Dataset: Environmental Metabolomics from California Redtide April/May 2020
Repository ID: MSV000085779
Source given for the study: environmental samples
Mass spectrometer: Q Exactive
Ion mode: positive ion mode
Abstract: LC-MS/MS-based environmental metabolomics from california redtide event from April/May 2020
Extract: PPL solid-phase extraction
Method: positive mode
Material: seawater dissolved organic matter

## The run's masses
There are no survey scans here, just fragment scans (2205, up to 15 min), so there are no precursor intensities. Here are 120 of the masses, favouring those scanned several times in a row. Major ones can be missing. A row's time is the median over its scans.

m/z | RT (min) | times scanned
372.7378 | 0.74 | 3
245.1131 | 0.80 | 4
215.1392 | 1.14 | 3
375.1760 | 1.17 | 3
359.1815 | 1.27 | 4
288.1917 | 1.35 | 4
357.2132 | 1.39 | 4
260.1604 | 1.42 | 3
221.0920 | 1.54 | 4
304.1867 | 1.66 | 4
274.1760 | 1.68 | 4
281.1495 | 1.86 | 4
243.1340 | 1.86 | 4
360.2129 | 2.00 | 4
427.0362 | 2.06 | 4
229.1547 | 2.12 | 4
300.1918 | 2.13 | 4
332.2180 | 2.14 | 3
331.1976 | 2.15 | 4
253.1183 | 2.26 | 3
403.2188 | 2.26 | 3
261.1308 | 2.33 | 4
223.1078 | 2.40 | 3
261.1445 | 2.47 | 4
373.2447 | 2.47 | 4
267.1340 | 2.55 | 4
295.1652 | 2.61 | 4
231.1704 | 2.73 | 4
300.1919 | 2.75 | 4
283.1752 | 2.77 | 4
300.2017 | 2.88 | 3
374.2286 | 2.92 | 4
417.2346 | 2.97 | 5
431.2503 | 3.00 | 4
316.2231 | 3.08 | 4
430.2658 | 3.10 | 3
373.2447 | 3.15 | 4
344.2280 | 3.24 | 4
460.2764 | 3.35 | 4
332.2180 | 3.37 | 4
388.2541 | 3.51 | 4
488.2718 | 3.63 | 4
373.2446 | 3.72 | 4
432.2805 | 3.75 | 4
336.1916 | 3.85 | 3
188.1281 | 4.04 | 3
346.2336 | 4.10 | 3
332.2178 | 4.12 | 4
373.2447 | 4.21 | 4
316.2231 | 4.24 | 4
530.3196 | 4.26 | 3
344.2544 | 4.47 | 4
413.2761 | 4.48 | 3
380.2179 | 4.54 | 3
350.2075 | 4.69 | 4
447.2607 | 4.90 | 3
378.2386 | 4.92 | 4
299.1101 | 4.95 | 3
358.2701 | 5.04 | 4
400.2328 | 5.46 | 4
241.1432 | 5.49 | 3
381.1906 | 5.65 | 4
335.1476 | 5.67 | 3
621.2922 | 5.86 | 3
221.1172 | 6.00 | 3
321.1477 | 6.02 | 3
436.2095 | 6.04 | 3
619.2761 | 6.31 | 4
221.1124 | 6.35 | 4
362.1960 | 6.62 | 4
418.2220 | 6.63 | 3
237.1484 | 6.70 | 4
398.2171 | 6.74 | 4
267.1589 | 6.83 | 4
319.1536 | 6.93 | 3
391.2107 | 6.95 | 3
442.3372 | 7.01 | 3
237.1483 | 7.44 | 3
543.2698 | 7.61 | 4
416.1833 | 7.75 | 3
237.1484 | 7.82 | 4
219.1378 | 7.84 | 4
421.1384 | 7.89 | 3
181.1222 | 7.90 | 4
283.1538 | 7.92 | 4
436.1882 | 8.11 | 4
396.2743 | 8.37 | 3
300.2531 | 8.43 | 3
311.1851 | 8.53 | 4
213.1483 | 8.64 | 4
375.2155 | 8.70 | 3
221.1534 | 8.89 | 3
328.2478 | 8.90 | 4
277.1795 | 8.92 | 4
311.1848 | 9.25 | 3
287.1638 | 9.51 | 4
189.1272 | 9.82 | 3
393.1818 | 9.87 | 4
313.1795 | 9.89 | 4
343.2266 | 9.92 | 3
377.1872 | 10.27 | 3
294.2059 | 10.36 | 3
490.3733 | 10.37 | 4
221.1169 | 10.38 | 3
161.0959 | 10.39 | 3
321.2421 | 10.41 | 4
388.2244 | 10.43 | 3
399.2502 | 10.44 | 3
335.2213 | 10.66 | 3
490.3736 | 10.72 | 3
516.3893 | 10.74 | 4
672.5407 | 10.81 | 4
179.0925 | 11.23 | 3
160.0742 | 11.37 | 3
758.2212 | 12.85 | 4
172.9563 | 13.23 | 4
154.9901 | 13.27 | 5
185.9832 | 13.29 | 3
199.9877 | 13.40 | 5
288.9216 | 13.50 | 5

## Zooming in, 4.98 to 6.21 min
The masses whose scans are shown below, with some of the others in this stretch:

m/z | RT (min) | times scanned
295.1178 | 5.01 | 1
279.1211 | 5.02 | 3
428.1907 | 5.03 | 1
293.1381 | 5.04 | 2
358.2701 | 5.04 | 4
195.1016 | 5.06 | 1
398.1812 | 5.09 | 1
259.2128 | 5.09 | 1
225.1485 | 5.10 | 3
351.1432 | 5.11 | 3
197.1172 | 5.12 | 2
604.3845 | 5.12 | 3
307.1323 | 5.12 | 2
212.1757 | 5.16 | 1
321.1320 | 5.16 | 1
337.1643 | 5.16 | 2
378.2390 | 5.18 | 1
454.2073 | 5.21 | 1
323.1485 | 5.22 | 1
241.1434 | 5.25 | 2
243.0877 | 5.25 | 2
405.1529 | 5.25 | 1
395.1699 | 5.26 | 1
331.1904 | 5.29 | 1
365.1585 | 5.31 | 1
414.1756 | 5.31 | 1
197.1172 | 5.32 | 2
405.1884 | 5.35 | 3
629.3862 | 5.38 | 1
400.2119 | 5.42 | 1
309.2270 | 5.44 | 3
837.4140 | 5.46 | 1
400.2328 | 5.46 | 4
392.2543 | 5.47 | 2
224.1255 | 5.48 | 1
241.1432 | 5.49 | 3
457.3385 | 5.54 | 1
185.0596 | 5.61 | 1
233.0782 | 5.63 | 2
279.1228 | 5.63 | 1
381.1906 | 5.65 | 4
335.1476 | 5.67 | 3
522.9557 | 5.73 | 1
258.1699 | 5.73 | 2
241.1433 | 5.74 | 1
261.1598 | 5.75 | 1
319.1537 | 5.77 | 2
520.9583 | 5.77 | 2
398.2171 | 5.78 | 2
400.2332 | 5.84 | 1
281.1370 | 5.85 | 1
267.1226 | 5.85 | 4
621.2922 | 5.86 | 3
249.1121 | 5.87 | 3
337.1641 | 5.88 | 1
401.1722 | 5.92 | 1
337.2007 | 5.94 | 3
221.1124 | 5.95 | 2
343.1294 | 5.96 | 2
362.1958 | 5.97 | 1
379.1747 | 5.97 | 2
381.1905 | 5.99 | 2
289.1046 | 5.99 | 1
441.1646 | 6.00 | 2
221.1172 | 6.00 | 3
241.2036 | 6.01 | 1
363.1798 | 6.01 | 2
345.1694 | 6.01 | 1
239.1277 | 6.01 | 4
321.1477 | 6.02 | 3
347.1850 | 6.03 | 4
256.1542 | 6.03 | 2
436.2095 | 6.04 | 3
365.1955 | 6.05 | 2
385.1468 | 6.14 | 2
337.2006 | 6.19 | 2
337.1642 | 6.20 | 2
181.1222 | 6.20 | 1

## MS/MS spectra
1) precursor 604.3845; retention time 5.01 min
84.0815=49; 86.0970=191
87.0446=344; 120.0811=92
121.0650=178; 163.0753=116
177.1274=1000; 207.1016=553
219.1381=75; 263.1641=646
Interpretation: Cc1cc(CCC(=O)OCCOCCOCCOC(=O)CCc2cc(C)c(O)c(C(C)(C)C)c2)cc(C(C)(C)C)c1O or a close isomer (C34H50O8, [M+NH4]+).
Assigned peaks:
263.1641 = C16H23O3+
219.1381 = C14H19O2+
207.1016 = C12H15O3+
177.1274 = C12H17O+
163.0753 = C10H11O2+
121.0650 = C8H9O+
87.0446 = C4H7O2+
Possible structures for C34H50O8 [M+NH4]+ (probability):
Cc1cc(CCC(=O)OCCOCCOCCOC(=O)CCc2cc(C)c(O)c(C(C)(C)C)c2)cc(C(C)(C)C)c1O 41%
something else 59%

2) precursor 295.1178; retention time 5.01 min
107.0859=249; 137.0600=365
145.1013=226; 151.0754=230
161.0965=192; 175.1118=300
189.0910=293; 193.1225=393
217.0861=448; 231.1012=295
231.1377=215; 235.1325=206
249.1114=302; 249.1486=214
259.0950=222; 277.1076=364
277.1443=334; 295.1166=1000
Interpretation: C15H19O6+; most likely C15H18O6 as [M+H]+. No structure assigned.
Assigned peaks:
295.1166 = precursor
277.1076 = C15H17O5+ (loss of H2O)
231.1012 = C14H15O3+ (loss of CH2O2 + H2O)
217.0861 = C13H13O3+ (loss of C2H6O3)
193.1225 = C12H17O2+ (loss of C3H2O4)
189.0910 = C12H13O2+ (loss of C3H6O4)
175.1118 = C12H15O+ (loss of C3H4O5)
161.0965 = C11H13O+ (loss of C4H6O5)
151.0754 = C9H11O2+ (loss of C6H8O4)
145.1013 = C11H13+ (loss of C4H6O6)
137.0600 = C8H9O2+ (loss of C7H10O4)
107.0859 = C8H11+ (loss of C7H8O6)

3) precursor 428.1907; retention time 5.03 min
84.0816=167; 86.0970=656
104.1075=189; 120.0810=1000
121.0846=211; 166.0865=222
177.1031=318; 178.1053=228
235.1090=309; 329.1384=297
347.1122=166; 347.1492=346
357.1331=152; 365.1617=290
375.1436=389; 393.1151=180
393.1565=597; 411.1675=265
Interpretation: Ion formula C20H30NO9+; adduct and structure open.
Assigned peaks:
393.1565 = C20H25O8+ (loss of H2O + NH3)
375.1436 = C20H23O7+ (loss of 2 H2O + NH3)
357.1331 = C20H21O6+
347.1492 = C19H23O6+
347.1122 = C18H19O7+
329.1384 = C19H21O5+
166.0865 = C9H12NO2+

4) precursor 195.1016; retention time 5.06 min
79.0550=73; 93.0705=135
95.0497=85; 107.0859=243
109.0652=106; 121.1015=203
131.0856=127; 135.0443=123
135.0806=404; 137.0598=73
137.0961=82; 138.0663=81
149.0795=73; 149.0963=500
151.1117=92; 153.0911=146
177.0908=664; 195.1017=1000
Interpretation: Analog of Terrecyclic Acid (C=C1C(=O)CC2C3CCC(C(=O)O)C12CC3(C)C); mass difference -54.0470, -C4H6. That gives C11H14O3 ([M+H]+). The formula is firmer than the structure.
Assigned peaks:
195.1017 = precursor
177.0908 = C11H13O2+ (loss of H2O)
153.0911 = C9H13O2+ (loss of C2H2O)
149.0963 = C10H13O+ (loss of CH2O2)
135.0806 = C9H11O+ (loss of C2H4O2)
131.0856 = C10H11+ (loss of CH2O2 + H2O)
121.1015 = C9H13+ (loss of C2H2O3)
109.0652 = C7H9O+ (loss of C4H6O2)
107.0859 = C8H11+ (loss of C3H4O3)
93.0705 = C7H9+ (loss of C4H6O3)
79.0550 = C6H7+ (loss of C5H8O3)

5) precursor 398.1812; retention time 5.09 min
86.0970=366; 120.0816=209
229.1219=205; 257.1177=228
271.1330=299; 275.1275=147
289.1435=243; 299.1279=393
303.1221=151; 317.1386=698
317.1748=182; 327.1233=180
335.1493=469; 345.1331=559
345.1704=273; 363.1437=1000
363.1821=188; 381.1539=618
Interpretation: Ion formula C19H28NO8+; adduct and structure open.
Assigned peaks:
381.1539 = C19H25O8+ (loss of NH3)
363.1437 = C19H23O7+ (loss of H2O + NH3)
345.1331 = C19H21O6+ (loss of 2 H2O + NH3)
335.1493 = C18H23O6+ (loss of CH5NO2)
327.1233 = C19H19O5+
317.1386 = C18H21O5+
303.1221 = C17H19O5+
299.1279 = C18H19O4+
289.1435 = C17H21O4+ (loss of C2H7NO4)
275.1275 = C16H19O4+ (loss of C3H9NO4)
271.1330 = C17H19O3+
257.1177 = C16H17O3+
229.1219 = C15H17O2+ (loss of C4H11NO6)

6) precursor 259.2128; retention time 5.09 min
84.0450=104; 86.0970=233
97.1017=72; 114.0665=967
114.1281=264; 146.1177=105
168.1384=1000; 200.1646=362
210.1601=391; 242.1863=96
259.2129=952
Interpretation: C12H27N4O2+; most likely C12H26N4O2 as [M+H]+. No structure assigned.
Assigned peaks:
259.2129 = precursor
242.1863 = C12H24N3O2+ (loss of NH3)
210.1601 = C11H20N3O+
200.1646 = C11H22NO2+ (loss of CH5N3)
168.1384 = C10H18NO+ (loss of C2H9N3O)
146.1177 = C7H16NO2+ (loss of C5H11N3)
114.1281 = C7H16N+ (loss of C5H11N3O2)
114.0665 = C4H8N3O+ (loss of C8H19NO)
97.1017 = C7H13+ (loss of C5H14N4O2)
86.0970 = C5H12N+ (loss of C7H15N3O2)
84.0450 = C4H6NO+ (loss of C8H21N3O)

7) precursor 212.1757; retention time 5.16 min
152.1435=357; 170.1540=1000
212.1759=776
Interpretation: C11H22N3O+; most likely C11H21N3O as [M+H]+. No structure assigned.
Assigned peaks:
212.1759 = precursor
170.1540 = C10H20NO+ (loss of CH2N2)
152.1435 = C10H18N+ (loss of CH4N2O)

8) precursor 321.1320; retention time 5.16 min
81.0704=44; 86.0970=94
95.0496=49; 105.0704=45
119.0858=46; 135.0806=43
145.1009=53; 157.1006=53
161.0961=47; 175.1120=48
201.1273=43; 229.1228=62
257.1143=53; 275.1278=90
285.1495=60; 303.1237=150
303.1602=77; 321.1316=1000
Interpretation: Neutral losses: CH2O2 to 275.1278, C6H8O6 to 145.1009. Small ions: 145.1009 C11H13+, 135.0806 C9H11O+, 119.0858 C9H11+, 105.0704 C8H9+, 95.0496 C6H7O+, 86.0970 C5H12N+, 81.0704 C6H9+. Often a marker: 86.0970 (leucine or isoleucine immonium); isomers are possible.

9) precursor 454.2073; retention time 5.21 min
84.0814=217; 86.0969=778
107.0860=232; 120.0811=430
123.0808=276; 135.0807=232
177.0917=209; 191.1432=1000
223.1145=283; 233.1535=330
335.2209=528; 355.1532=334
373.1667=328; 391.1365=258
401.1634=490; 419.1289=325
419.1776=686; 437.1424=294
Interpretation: Ion formula probably C22H32NO9+. This spectrum alone may not be enough to confirm it.
Assigned peaks:
355.1532 = C21H23O5+
335.2209 = C20H31O4+ (loss of C2HNO5)
233.1535 = C15H21O2+
191.1432 = C13H19O+
177.0917 = C11H13O2+
135.0807 = C9H11O+
123.0808 = C8H11O+
107.0860 = C8H11+

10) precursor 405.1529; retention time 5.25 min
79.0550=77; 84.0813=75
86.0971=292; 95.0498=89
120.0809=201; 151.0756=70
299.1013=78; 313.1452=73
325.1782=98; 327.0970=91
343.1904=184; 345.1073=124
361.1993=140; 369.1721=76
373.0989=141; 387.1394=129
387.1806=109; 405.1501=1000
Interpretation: Small ions: 120.0809 C8H10N+, 95.0498 C6H7O+, 86.0971 C5H12N+, 84.0813 C5H10N+, 79.0550 C6H7+. Often a marker: 120.0809 (phenylalanine immonium), 86.0971 (leucine or isoleucine immonium), 84.0813 (lysine or pipecolate immonium); isomers are possible.

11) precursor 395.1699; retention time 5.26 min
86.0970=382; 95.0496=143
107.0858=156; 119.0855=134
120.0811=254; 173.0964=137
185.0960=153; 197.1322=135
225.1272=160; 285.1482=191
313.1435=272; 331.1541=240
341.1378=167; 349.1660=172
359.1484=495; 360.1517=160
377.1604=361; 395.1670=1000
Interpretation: Neutral losses: H2O to 377.1604, CH2O2 to 349.1660, CH2O2 + H2O to 331.1541. Small ions: 120.0811 C8H10N+, 119.0855 C9H11+, 107.0858 C8H11+, 95.0496 C6H7O+, 86.0970 C5H12N+. Often a marker: 120.0811 (phenylalanine immonium), 86.0970 (leucine or isoleucine immonium); isomers are possible.

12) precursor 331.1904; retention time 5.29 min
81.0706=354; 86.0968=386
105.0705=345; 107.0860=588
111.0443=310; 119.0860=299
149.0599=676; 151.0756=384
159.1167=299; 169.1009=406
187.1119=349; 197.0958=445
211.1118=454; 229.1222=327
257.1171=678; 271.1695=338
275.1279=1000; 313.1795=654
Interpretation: Neutral losses: H2O to 313.1795, C4H8 to 275.1279, C2H4O2 to 271.1695. Small ions: 169.1009 C13H13+, 159.1167 C12H15+, 119.0860 C9H11+, 111.0443 C6H7O2+, 107.0860 C8H11+, 105.0705 C8H9+, 86.0968 C5H12N+, 81.0706 C6H9+. Often a marker: 86.0968 (leucine or isoleucine immonium); isomers are possible.

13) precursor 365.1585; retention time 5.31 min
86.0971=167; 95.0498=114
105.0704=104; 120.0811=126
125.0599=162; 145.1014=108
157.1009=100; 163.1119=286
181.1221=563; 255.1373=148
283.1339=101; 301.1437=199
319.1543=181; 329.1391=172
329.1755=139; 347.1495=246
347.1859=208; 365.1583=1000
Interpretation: Neutral losses: H2O to 347.1495, 2 H2O to 329.1391, CH2O2 to 319.1543, CH2O2 + H2O to 301.1437. Small ions: 163.1119 C11H15O+, 157.1009 C12H13+, 145.1014 C11H13+, 125.0599 C7H9O2+, 120.0811 C8H10N+, 105.0704 C8H9+, 95.0498 C6H7O+, 86.0971 C5H12N+. Often a marker: 120.0811 (phenylalanine immonium), 86.0971 (leucine or isoleucine immonium); isomers are possible.

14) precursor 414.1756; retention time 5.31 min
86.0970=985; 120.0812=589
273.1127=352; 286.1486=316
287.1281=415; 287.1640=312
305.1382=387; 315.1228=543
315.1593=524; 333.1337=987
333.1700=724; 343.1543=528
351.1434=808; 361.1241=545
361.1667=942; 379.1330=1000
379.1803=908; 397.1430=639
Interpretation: Ion formula C19H28NO9+; adduct and structure open.
Assigned peaks:
351.1434 = C18H23O7+ (loss of CH5NO2)
333.1337 = C18H21O6+
315.1228 = C18H19O5+
305.1382 = C17H21O5+ (loss of C2H7NO4)
287.1640 = C18H23O3+ (loss of CH5NO6)
287.1281 = C17H19O4+
273.1127 = C16H17O4+

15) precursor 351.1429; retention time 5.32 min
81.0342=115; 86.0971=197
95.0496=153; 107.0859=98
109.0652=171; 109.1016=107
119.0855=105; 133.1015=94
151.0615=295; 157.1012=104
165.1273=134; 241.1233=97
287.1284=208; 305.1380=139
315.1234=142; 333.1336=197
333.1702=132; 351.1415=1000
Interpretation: Neutral losses: H2O to 333.1336, 2 H2O to 315.1234, CH2O2 to 305.1380, CH2O2 + H2O to 287.1284. Small ions: 165.1273 C11H17O+, 157.1012 C12H13+, 151.0615 C6H7N4O+, 133.1015 C10H13+, 119.0855 C9H11+, 109.1016 C8H13+, 109.0652 C7H9O+, 107.0859 C8H11+, 95.0496 C6H7O+, 86.0971 C5H12N+, 81.0342 C5H5O+. Often a marker: 86.0971 (leucine or isoleucine immonium); isomers are possible.

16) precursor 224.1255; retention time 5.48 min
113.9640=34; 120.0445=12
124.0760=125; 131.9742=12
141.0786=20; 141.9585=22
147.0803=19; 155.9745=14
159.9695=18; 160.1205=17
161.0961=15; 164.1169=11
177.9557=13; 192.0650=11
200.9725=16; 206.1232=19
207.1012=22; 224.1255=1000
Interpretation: Ion formula C10H19NNaO3+; adduct and structure open. Another ion of the same compound would help confirm this.

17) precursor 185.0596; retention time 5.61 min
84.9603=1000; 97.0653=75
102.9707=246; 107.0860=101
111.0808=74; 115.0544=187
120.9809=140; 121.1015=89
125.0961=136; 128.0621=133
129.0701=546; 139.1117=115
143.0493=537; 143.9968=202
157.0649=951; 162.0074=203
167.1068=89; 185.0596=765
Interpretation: Ion formula C12H9O2+; adduct and structure open.
Assigned peaks:
185.0596 = precursor
157.0649 = C11H9O+ (loss of CO)
143.0493 = C10H7O+ (loss of C2H2O)
129.0701 = C10H9+ (loss of C2O2)
128.0621 = C10H8+•
115.0544 = C9H7+ (loss of C3H2O2)

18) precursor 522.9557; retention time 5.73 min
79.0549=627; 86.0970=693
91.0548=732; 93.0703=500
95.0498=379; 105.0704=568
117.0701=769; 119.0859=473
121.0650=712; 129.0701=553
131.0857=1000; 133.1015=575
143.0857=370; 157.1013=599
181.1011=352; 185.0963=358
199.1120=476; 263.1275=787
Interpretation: Small ions: 157.1013 C12H13+, 143.0857 C11H11+, 133.1015 C10H13+, 131.0857 C10H11+, 129.0701 C10H9+, 121.0650 C8H9O+, 119.0859 C9H11+, 117.0701 C9H9+, 105.0704 C8H9+, 95.0498 C6H7O+, 93.0703 C7H9+, 91.0548 C7H7+, 86.0970 C5H12N+, 79.0549 C6H7+. Often a marker: 91.0548 (benzyl or tropylium), 86.0970 (leucine or isoleucine immonium); isomers are possible.

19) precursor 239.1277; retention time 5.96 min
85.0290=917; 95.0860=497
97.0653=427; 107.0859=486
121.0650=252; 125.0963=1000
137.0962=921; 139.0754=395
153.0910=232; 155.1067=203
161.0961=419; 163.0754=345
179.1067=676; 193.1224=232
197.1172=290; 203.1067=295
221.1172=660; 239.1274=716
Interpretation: Ion formula C13H19O4+; adduct and structure open.
Assigned peaks:
239.1274 = precursor
221.1172 = C13H17O3+ (loss of H2O)
203.1067 = C13H15O2+ (loss of 2 H2O)
197.1172 = C11H17O3+ (loss of C2H2O)
193.1224 = C12H17O2+ (loss of CH2O2)
179.1067 = C11H15O2+ (loss of C2H4O2)
163.0754 = C10H11O2+ (loss of C3H8O2)
161.0961 = C11H13O+ (loss of C2H6O3)
155.1067 = C9H15O2+ (loss of C4H4O2)
153.0910 = C9H13O2+ (loss of C4H6O2)
139.0754 = C8H11O2+ (loss of C5H8O2)
137.0962 = C9H13O+ (loss of C4H6O3)
125.0963 = C8H13O+ (loss of C5H6O3)
121.0650 = C8H9O+ (loss of C5H10O3)
107.0859 = C8H11+ (loss of C5H8O4)
97.0653 = C6H9O+ (loss of C7H10O3)
95.0860 = C7H11+ (loss of C6H8O4)
85.0290 = C4H5O2+ (loss of C9H14O2)

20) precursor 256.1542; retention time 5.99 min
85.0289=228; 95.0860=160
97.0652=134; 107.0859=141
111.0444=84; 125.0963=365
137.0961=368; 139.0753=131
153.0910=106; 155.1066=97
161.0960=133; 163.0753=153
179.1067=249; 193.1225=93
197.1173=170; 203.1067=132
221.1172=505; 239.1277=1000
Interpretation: Ion formula C13H22NO4+; adduct and structure open.
Assigned peaks:
239.1277 = C13H19O4+ (loss of NH3)
221.1172 = C13H17O3+ (loss of H2O + NH3)
203.1067 = C13H15O2+ (loss of 2 H2O + NH3)
197.1173 = C11H17O3+ (loss of C2H5NO)
193.1225 = C12H17O2+ (loss of CH5NO2)
179.1067 = C11H15O2+ (loss of C2H7NO2)
163.0753 = C10H11O2+
161.0960 = C11H13O+
155.1066 = C9H15O2+ (loss of C4H7NO2)
153.0910 = C9H13O2+ (loss of C4H9NO2)
139.0753 = C8H11O2+ (loss of C5H11NO2)
137.0961 = C9H13O+ (loss of C4H9NO3)
125.0963 = C8H13O+ (loss of C5H9NO3)
111.0444 = C6H7O2+ (loss of C7H15NO2)
107.0859 = C8H11+ (loss of C5H11NO4)
97.0652 = C6H9O+ (loss of C7H13NO3)
95.0860 = C7H11+ (loss of C6H11NO4)
85.0289 = C4H5O2+ (loss of C9H17NO2)

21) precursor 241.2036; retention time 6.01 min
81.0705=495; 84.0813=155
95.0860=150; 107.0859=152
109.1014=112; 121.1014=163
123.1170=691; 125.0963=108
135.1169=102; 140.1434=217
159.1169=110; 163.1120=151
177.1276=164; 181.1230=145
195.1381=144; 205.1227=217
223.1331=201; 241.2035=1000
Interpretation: Small ions: 140.1434 C9H18N+, 84.0813 C5H10N+. Often a marker: 84.0813 (lysine or pipecolate immonium); isomers are possible.

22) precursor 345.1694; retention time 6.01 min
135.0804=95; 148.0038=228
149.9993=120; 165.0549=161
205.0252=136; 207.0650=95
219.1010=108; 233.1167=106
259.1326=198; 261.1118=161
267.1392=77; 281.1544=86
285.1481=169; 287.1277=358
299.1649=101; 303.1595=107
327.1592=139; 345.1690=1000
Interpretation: Ion formula C20H25O5+; adduct and structure open.
Assigned peaks:
345.1690 = precursor
327.1592 = C20H23O4+ (loss of H2O)
303.1595 = C18H23O4+ (loss of C2H2O)
299.1649 = C19H23O3+ (loss of CH2O2)
287.1277 = C17H19O4+ (loss of C3H6O)
285.1481 = C18H21O3+ (loss of C2H4O2)
281.1544 = C19H21O2+ (loss of CH2O2 + H2O)
267.1392 = C18H19O2+ (loss of C2H6O3)
261.1118 = C15H17O4+ (loss of C5H8O)
259.1326 = C16H19O3+ (loss of C4H6O2)
233.1167 = C14H17O3+ (loss of C6H8O2)
219.1010 = C13H15O3+ (loss of C7H10O2)
207.0650 = C11H11O4+ (loss of C9H14O)
165.0549 = C9H9O3+ (loss of C11H16O2)
135.0804 = C9H11O+

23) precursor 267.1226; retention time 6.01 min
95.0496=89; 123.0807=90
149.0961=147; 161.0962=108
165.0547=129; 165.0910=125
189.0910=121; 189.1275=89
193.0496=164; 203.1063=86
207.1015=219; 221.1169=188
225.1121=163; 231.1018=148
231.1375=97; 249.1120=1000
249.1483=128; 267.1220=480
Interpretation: Ion formula C14H19O5+; adduct and structure open.
Assigned peaks:
267.1220 = precursor
249.1120 = C14H17O4+ (loss of H2O)
231.1018 = C14H15O3+ (loss of 2 H2O)
225.1121 = C12H17O4+ (loss of C2H2O)
221.1169 = C13H17O3+ (loss of CH2O2)
207.1015 = C12H15O3+ (loss of C2H4O2)
203.1063 = C13H15O2+ (loss of CH2O2 + H2O)
193.0496 = C10H9O4+ (loss of C4H10O)
189.1275 = C13H17O+ (loss of CH2O4)
189.0910 = C12H13O2+ (loss of C2H6O3)
165.0910 = C10H13O2+ (loss of C4H6O3)
165.0547 = C9H9O3+ (loss of C5H10O2)
161.0962 = C11H13O+ (loss of C3H6O4)
149.0961 = C10H13O+ (loss of C4H6O4)
123.0807 = C8H11O+ (loss of C6H8O4)
95.0496 = C6H7O+ (loss of C8H12O4)

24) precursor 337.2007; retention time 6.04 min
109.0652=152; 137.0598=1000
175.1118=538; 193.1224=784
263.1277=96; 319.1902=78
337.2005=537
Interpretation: Ion formula probably C19H29O5+.
Assigned peaks:
337.2005 = precursor
319.1902 = C19H27O4+ (loss of H2O)
263.1277 = C15H19O4+ (loss of C4H10O)
193.1224 = C12H17O2+ (loss of C7H12O3)
175.1118 = C12H15O+ (loss of C7H14O4)
137.0598 = C8H9O2+
109.0652 = C7H9O+

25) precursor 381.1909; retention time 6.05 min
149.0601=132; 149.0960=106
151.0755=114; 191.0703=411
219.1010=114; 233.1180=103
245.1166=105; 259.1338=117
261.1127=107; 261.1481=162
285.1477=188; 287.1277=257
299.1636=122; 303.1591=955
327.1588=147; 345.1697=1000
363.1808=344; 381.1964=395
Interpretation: C20H29O7+; most likely C20H28O7 as [M+H]+. No structure assigned.
Assigned peaks:
363.1808 = C20H27O6+ (loss of H2O)
345.1697 = C20H25O5+ (loss of 2 H2O)
327.1588 = C20H23O4+ (loss of 3 H2O)
303.1591 = C18H23O4+ (loss of C2H6O3)
299.1636 = C19H23O3+
287.1277 = C17H19O4+
261.1481 = C16H21O3+ (loss of C4H8O4)
261.1127 = C15H17O4+ (loss of C5H12O3)
259.1338 = C16H19O3+ (loss of C4H10O4)
245.1166 = C15H17O3+ (loss of C5H12O4)
233.1180 = C14H17O3+ (loss of C6H12O4)
219.1010 = C13H15O3+ (loss of C7H14O4)
191.0703 = C11H11O3+ (loss of C9H18O4)
151.0755 = C9H11O2+
149.0960 = C10H13O+
149.0601 = C9H9O2+

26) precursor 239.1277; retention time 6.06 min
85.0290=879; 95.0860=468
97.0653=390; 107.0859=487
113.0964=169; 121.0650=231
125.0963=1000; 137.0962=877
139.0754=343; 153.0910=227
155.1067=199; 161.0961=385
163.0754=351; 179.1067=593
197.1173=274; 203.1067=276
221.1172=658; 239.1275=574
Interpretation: Ion formula C13H19O4+; adduct and structure open.
Assigned peaks:
239.1275 = precursor
221.1172 = C13H17O3+ (loss of H2O)
203.1067 = C13H15O2+ (loss of 2 H2O)
197.1173 = C11H17O3+ (loss of C2H2O)
179.1067 = C11H15O2+ (loss of C2H4O2)
163.0754 = C10H11O2+ (loss of C3H8O2)
161.0961 = C11H13O+ (loss of C2H6O3)
155.1067 = C9H15O2+ (loss of C4H4O2)
153.0910 = C9H13O2+ (loss of C4H6O2)
139.0754 = C8H11O2+ (loss of C5H8O2)
137.0962 = C9H13O+ (loss of C4H6O3)
125.0963 = C8H13O+ (loss of C5H6O3)
121.0650 = C8H9O+ (loss of C5H10O3)
113.0964 = C7H13O+ (loss of C6H6O3)
107.0859 = C8H11+ (loss of C5H8O4)
97.0653 = C6H9O+ (loss of C7H10O3)
95.0860 = C7H11+ (loss of C6H8O4)
85.0290 = C4H5O2+ (loss of C9H14O2)

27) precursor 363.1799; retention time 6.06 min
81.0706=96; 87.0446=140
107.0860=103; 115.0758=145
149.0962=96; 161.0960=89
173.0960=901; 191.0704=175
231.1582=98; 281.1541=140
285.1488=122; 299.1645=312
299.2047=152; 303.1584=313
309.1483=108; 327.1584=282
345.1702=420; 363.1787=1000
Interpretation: Ion formula C20H27O6+; adduct and structure open.
Assigned peaks:
363.1787 = precursor
345.1702 = C20H25O5+ (loss of H2O)
327.1584 = C20H23O4+ (loss of 2 H2O)
309.1483 = C20H21O3+ (loss of 3 H2O)
303.1584 = C18H23O4+ (loss of C2H4O2)
299.1645 = C19H23O3+ (loss of CH2O2 + H2O)
285.1488 = C18H21O3+ (loss of C2H6O3)
281.1541 = C19H21O2+
191.0704 = C11H11O3+ (loss of C9H16O3)
173.0960 = C12H13O+ (loss of C8H14O5)
161.0960 = C11H13O+
149.0962 = C10H13O+
115.0758 = C6H11O2+
107.0860 = C8H11+
87.0446 = C4H7O2+
81.0706 = C6H9+

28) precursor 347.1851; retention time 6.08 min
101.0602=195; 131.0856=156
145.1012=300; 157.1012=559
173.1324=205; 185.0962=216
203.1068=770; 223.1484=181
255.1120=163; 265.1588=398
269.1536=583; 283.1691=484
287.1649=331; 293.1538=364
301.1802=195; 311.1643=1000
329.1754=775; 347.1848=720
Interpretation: Ion formula C20H27O5+; adduct and structure open.
Assigned peaks:
347.1848 = precursor
329.1754 = C20H25O4+ (loss of H2O)
311.1643 = C20H23O3+ (loss of 2 H2O)
301.1802 = C19H25O3+ (loss of CH2O2)
293.1538 = C20H21O2+ (loss of 3 H2O)
287.1649 = C18H23O3+ (loss of C2H4O2)
283.1691 = C19H23O2+ (loss of CH2O2 + H2O)
269.1536 = C18H21O2+ (loss of C2H6O3)
265.1588 = C19H21O+
223.1484 = C17H19+ (loss of C3H8O5)
203.1068 = C13H15O2+ (loss of C7H12O3)
185.0962 = C13H13O+ (loss of C7H14O4)
173.1324 = C13H17+ (loss of C7H10O5)
157.1012 = C12H13+ (loss of C8H14O5)
145.1012 = C11H13+
131.0856 = C10H11+
101.0602 = C5H9O2+

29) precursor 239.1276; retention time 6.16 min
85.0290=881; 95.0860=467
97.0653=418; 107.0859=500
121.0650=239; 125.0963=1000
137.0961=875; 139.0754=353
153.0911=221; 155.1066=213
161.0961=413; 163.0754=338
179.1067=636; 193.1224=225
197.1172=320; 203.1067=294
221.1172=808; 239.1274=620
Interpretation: C13H19O4+; most likely C13H18O4 as [M+H]+. No structure assigned.
Assigned peaks:
239.1274 = precursor
221.1172 = C13H17O3+ (loss of H2O)
203.1067 = C13H15O2+ (loss of 2 H2O)
197.1172 = C11H17O3+ (loss of C2H2O)
193.1224 = C12H17O2+ (loss of CH2O2)
179.1067 = C11H15O2+ (loss of C2H4O2)
163.0754 = C10H11O2+ (loss of C3H8O2)
161.0961 = C11H13O+ (loss of C2H6O3)
155.1066 = C9H15O2+ (loss of C4H4O2)
153.0911 = C9H13O2+ (loss of C4H6O2)
139.0754 = C8H11O2+ (loss of C5H8O2)
137.0961 = C9H13O+ (loss of C4H6O3)
125.0963 = C8H13O+ (loss of C5H6O3)
121.0650 = C8H9O+ (loss of C5H10O3)
107.0859 = C8H11+ (loss of C5H8O4)
97.0653 = C6H9O+ (loss of C7H10O3)
95.0860 = C7H11+ (loss of C6H8O4)
85.0290 = C4H5O2+ (loss of C9H14O2)

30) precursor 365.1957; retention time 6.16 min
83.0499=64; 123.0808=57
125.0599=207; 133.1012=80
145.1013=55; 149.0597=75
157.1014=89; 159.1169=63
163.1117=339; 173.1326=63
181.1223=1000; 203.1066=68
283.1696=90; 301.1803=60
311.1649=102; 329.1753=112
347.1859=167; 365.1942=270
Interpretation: Ion formula C20H29O6+; adduct and structure open.
Assigned peaks:
365.1942 = precursor
347.1859 = C20H27O5+ (loss of H2O)
329.1753 = C20H25O4+ (loss of 2 H2O)
311.1649 = C20H23O3+ (loss of 3 H2O)
301.1803 = C19H25O3+ (loss of CH2O2 + H2O)
283.1696 = C19H23O2+
203.1066 = C13H15O2+ (loss of C7H14O4)
181.1223 = C11H17O2+ (loss of C9H12O4)
173.1326 = C13H17+ (loss of C7H12O6)
163.1117 = C11H15O+
159.1169 = C12H15+
157.1014 = C12H13+
149.0597 = C9H9O2+
145.1013 = C11H13+
133.1012 = C10H13+
125.0599 = C7H9O2+
123.0808 = C8H11O+
83.0499 = C5H7O+

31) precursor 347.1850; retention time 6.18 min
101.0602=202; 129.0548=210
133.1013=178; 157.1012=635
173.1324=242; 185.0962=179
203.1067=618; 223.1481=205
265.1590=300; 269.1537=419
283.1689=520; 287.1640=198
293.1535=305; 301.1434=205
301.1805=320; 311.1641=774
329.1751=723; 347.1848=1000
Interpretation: Ion formula C20H27O5+; adduct and structure open.
Assigned peaks:
347.1848 = precursor
329.1751 = C20H25O4+ (loss of H2O)
311.1641 = C20H23O3+ (loss of 2 H2O)
301.1805 = C19H25O3+ (loss of CH2O2)
301.1434 = C18H21O4+ (loss of C2H6O)
293.1535 = C20H21O2+ (loss of 3 H2O)
287.1640 = C18H23O3+ (loss of C2H4O2)
283.1689 = C19H23O2+ (loss of CH2O2 + H2O)
269.1537 = C18H21O2+ (loss of C2H6O3)
265.1590 = C19H21O+
223.1481 = C17H19+ (loss of C3H8O5)
203.1067 = C13H15O2+ (loss of C7H12O3)
185.0962 = C13H13O+ (loss of C7H14O4)
173.1324 = C13H17+ (loss of C7H10O5)
157.1012 = C12H13+ (loss of C8H14O5)
133.1013 = C10H13+
129.0548 = C6H9O3+
101.0602 = C5H9O2+

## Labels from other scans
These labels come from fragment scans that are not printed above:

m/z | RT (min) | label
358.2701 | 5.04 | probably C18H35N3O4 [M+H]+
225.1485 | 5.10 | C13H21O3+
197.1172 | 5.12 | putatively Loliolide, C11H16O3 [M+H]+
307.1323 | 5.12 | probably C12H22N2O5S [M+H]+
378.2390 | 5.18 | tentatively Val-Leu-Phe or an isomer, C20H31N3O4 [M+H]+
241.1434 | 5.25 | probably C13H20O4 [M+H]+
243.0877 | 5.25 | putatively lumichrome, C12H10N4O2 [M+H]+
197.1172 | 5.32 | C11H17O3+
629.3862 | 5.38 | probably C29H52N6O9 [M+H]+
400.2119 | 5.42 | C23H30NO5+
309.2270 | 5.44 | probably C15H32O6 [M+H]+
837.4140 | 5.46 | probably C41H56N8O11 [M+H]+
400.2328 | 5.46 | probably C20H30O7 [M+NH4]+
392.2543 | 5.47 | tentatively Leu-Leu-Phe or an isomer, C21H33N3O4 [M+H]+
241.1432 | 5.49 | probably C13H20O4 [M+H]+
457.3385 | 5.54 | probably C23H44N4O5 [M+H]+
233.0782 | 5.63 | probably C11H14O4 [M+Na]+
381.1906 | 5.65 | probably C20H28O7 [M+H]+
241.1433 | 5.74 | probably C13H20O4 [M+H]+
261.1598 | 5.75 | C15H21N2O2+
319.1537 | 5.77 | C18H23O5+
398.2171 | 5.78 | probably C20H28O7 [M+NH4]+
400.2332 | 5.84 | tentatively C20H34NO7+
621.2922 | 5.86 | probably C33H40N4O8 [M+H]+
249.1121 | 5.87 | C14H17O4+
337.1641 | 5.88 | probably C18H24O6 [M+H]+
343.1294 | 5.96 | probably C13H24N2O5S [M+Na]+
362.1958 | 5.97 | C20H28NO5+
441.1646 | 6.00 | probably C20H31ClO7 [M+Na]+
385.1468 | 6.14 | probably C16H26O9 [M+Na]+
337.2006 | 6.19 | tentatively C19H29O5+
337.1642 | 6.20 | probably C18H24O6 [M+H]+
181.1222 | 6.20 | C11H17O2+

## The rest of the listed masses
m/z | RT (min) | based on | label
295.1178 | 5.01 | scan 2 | probably C15H18O6 [M+H]+
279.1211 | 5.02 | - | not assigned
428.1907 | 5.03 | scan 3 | C20H30NO9+
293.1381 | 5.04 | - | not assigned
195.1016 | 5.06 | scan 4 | probably C11H14O3 [M+H]+
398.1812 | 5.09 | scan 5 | C19H28NO8+
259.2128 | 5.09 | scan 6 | probably C12H26N4O2 [M+H]+
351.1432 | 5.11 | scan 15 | not assigned
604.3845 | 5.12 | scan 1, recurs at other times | Cc1cc(CCC(=O)OCCOCCOCCOC(=O)CCc2cc(C)c(O)c(C(C)(C)C)c2)cc(C(C)(C)C)c1O or an isomer, C34H50O8 [M+NH4]+, usually a lab contaminant (perhaps background, or a peak's tail)
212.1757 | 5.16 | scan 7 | probably C11H21N3O [M+H]+
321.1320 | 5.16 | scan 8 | not assigned
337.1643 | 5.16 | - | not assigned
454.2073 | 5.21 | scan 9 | tentatively C22H32NO9+
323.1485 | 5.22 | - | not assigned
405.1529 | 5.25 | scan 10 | not assigned
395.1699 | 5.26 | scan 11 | not assigned
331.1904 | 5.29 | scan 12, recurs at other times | not assigned (perhaps background, or a peak's tail)
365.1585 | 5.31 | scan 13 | not assigned
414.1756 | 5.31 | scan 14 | C19H28NO9+
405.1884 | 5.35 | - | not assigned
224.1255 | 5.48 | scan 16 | probably C10H19NNaO3+
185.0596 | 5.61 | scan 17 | C12H9O2+
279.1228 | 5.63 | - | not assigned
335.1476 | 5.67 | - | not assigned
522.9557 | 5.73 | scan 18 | not assigned
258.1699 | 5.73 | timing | probably [M+NH4]+ of the molecule that gives 241.1433 (C13H20O4)
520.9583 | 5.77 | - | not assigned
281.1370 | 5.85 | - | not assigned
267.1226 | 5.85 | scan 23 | C14H19O5+
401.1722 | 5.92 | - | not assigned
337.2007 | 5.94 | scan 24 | tentatively C19H29O5+
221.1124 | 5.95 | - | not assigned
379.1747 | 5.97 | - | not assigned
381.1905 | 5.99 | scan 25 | probably C20H28O7 [M+H]+
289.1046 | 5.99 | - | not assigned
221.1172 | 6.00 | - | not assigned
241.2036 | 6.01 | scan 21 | not assigned
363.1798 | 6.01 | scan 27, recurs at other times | C20H27O6+ (perhaps background, or a peak's tail)
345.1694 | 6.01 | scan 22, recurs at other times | C20H25O5+ (perhaps background, or a peak's tail)
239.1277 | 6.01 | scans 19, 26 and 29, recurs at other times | probably C13H18O4 [M+H]+ (perhaps background, or a peak's tail)
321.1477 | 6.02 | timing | probably [M+H]+ of the molecule that gives 343.1294 (C13H24N2O5S)
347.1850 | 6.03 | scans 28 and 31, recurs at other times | C20H27O5+ (perhaps background, or a peak's tail)
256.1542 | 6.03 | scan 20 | C13H22NO4+
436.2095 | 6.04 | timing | probably [M+NH4]+ of the molecule that gives 441.1646 (C20H31ClO7)
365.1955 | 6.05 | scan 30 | C20H29O6+

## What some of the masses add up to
- At 5.74 min, 2 masses probably come from one molecule, C13H20O4: 241.1433 [M+H]+ and 258.1699 [M+NH4]+.
- At 5.96 min, 2 masses probably come from one molecule, C13H24N2O5S: 343.1294 [M+Na]+ and 321.1477 [M+H]+.
- At 6.00 min, 2 masses probably come from one molecule, C20H31ClO7: 441.1646 [M+Na]+ and 436.2095 [M+NH4]+.